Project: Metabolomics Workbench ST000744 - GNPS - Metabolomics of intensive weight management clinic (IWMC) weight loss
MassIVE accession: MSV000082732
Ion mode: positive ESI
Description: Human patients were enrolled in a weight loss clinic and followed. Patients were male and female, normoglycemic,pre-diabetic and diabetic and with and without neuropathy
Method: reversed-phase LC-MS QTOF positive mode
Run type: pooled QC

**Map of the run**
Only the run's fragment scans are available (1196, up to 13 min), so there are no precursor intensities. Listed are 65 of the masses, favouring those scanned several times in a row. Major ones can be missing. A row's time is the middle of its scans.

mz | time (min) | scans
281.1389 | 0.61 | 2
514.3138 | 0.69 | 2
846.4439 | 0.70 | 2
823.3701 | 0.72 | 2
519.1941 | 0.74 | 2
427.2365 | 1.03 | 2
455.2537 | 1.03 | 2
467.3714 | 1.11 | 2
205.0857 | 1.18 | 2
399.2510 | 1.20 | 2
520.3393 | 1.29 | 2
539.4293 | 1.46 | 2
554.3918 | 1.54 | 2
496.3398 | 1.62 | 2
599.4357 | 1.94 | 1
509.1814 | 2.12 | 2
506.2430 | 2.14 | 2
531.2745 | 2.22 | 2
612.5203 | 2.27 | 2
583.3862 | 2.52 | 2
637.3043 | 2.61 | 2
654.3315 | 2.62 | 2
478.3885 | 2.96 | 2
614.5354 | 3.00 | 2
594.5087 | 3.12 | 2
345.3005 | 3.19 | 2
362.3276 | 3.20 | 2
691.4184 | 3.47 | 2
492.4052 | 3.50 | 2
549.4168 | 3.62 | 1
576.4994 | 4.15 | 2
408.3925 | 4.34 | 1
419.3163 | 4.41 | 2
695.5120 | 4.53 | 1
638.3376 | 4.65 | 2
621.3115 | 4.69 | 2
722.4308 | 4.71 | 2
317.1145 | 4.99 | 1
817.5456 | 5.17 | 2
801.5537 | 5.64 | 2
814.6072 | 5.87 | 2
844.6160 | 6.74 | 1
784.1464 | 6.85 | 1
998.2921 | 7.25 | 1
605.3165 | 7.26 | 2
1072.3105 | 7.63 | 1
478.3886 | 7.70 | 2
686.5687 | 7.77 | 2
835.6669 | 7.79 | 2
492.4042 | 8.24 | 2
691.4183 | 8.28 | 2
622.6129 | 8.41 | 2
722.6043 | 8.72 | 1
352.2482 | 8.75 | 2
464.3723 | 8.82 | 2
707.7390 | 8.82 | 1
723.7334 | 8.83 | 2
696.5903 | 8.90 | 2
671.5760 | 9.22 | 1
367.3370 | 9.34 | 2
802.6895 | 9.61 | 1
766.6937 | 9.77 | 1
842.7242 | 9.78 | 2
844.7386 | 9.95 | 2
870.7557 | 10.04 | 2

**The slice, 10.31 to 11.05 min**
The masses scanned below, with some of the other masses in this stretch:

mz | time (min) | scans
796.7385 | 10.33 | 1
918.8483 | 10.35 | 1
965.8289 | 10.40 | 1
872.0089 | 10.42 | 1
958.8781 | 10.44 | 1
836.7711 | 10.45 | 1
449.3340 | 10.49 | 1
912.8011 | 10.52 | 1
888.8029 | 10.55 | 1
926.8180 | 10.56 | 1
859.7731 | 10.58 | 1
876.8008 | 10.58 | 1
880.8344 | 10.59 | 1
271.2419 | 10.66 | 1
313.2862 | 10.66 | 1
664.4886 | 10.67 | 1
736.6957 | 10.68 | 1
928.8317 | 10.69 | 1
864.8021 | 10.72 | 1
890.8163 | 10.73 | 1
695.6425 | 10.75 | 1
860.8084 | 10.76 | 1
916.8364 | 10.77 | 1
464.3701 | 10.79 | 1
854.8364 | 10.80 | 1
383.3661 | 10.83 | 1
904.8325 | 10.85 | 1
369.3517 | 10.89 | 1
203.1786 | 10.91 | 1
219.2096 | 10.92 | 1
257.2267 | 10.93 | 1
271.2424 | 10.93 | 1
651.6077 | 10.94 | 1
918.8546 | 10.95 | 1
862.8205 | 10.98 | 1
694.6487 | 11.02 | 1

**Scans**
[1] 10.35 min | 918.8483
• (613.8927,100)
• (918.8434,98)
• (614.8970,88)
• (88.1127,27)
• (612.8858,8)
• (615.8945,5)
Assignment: Best ion formula, uncertain: C58H112NO6+. Some main peaks are unassigned, so the spectrum may be mixed.

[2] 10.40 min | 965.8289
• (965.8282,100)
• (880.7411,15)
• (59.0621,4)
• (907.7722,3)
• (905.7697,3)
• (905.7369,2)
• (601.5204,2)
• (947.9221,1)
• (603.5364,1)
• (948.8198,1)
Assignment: Best ion formula, uncertain: C61H109N2O6+. This ion alone may not settle the call. Confidence 0.70.
Assigned peaks:
965.8282: C61H109N2O6+ precursor
907.7722: C59H103O6+ loss of C2H6N2
905.7697: C58H101N2O5+ loss of C3H8O
880.7411: C56H98NO6+ loss of C5H11N
603.5364: C39H71O4+
601.5204: C39H69O4+

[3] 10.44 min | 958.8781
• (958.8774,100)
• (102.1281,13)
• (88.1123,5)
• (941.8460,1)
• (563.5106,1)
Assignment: Small ions: 102.1281 C6H16N+, 88.1123 C5H14N+.

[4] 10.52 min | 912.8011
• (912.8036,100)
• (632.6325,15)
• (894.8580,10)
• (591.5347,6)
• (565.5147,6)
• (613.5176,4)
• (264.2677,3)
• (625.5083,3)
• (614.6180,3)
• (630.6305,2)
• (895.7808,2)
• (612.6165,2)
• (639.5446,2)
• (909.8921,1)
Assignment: The ion is C58H106NO6+. This scan alone may not settle the call. Confidence 0.97.
Assigned peaks:
912.8036: C58H106NO6+ precursor
632.6325: C42H82NO2+
625.5083: C40H67NO4+•
613.5176: C40H69O4+
612.6165: C43H80O+•
591.5347: C38H71O4+
264.2677: C18H34N+

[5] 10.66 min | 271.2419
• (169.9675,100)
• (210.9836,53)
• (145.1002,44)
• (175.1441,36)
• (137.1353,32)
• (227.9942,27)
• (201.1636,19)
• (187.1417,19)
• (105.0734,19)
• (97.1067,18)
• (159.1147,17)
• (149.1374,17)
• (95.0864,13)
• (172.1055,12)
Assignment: Small ions: 95.0864 C7H11+.

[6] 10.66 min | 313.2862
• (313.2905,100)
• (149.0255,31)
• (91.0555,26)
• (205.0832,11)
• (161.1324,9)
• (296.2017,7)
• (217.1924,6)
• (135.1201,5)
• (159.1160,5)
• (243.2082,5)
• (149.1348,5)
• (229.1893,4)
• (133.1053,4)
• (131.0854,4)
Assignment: Small ions: 159.1160 C12H15+.

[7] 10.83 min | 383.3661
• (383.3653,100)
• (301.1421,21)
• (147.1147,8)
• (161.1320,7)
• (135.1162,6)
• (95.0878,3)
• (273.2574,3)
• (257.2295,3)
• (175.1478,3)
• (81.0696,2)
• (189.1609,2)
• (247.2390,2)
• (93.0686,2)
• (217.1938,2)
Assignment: Small ions: 161.1320 C12H17+, 135.1162 C10H15+, 81.0696 C6H9+.

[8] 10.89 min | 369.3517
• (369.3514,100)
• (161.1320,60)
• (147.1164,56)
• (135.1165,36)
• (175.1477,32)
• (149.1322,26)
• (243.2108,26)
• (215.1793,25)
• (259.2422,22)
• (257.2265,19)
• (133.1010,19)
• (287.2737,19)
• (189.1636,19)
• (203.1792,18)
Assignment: The ion is C27H45+. Confidence 1.00.
Assigned peaks:
369.3514: C27H45+ precursor
287.2737: C21H35+ loss of C6H10
259.2422: C19H31+
257.2265: C19H29+
243.2108: C18H27+
215.1793: C16H23+
203.1792: C15H23+
189.1636: C14H21+
175.1477: C13H19+
161.1320: C12H17+
149.1322: C11H17+
147.1164: C11H15+
135.1165: C10H15+
133.1010: C10H13+

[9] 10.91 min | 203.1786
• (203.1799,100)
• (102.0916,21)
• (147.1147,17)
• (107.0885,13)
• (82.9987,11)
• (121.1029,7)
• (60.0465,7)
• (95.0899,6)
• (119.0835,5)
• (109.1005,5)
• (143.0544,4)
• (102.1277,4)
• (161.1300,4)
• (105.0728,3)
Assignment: Best ion formula, uncertain: C15H23+. This scan alone may not settle the call.

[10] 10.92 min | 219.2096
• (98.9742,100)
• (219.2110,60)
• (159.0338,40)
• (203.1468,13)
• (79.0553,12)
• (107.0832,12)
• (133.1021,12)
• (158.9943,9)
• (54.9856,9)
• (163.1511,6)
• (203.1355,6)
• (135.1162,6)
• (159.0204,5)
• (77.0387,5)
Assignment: Best ion formula, uncertain: C16H27+. This spectrum alone may not be enough to confirm it. Some main peaks are unassigned, so the spectrum may be mixed.

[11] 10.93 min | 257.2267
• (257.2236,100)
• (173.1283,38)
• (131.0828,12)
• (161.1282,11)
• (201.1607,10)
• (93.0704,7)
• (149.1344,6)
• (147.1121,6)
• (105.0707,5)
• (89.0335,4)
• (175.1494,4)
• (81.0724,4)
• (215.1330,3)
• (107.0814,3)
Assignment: Small ions: 105.0707 C8H9+, 93.0704 C7H9+.

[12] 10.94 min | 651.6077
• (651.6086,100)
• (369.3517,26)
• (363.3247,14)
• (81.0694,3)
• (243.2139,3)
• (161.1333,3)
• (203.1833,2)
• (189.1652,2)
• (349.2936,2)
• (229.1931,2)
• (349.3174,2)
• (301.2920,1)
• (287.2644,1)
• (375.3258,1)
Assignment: Candidate ion formulas, none certain: C45H79O2+ 0.83. The first would be C45H78O2 as [M+H]+. Assuming C45H79O2+: fragment formulas: 375.3258 C25H43O2+, 369.3517 C27H45+, 363.3247 C24H43O2+, 161.1333 C12H17+, 81.0694 C6H9+.

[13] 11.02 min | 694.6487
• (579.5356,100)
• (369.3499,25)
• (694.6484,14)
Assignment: Best ion formula, uncertain: C47H84NO2+. Confidence 0.78. Likely class: Steroids and steroid derivatives.
Assigned peaks:
694.6484: C47H84NO2+ precursor
579.5356: C40H69NO+•
369.3499: C27H45+

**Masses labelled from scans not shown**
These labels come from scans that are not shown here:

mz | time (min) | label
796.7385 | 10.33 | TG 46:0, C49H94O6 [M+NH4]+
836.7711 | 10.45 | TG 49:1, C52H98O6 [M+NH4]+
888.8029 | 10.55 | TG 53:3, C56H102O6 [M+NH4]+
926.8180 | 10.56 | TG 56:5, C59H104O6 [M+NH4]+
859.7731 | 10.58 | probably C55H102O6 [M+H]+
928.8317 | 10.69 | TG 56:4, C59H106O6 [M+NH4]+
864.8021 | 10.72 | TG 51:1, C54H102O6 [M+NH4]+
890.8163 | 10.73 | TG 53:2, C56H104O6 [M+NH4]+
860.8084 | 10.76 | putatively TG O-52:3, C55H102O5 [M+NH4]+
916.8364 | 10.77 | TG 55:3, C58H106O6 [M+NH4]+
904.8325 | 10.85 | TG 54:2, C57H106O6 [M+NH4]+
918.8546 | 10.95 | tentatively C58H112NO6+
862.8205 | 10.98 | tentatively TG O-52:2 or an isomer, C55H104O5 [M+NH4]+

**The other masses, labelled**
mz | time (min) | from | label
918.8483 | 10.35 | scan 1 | tentatively C58H112NO6+ (the spectrum may be mixed)
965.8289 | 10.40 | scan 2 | tentatively C61H109N2O6+
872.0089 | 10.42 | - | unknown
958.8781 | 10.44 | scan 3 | unknown
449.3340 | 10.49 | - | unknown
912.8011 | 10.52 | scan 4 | probably C58H106NO6+
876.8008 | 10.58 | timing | probably [M+NH4]+ of the molecule that gives 859.7731 (C55H102O6)
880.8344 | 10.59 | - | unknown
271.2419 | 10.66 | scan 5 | unknown
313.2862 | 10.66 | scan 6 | unknown
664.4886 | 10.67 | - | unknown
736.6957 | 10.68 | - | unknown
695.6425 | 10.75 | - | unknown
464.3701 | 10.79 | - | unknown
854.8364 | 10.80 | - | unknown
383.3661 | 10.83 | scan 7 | unknown
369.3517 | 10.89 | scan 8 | C27H45+
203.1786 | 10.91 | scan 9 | tentatively C15H23+
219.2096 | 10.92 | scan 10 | tentatively C16H27+ (the spectrum may be mixed)
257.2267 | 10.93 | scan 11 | unknown
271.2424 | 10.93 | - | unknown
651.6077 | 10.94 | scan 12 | unknown
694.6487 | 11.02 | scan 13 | tentatively C47H84NO2+

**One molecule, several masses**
- At 10.58 min, 2 masses probably come from one molecule, C55H102O6: 859.7731 [M+H]+ and 876.8008 [M+NH4]+.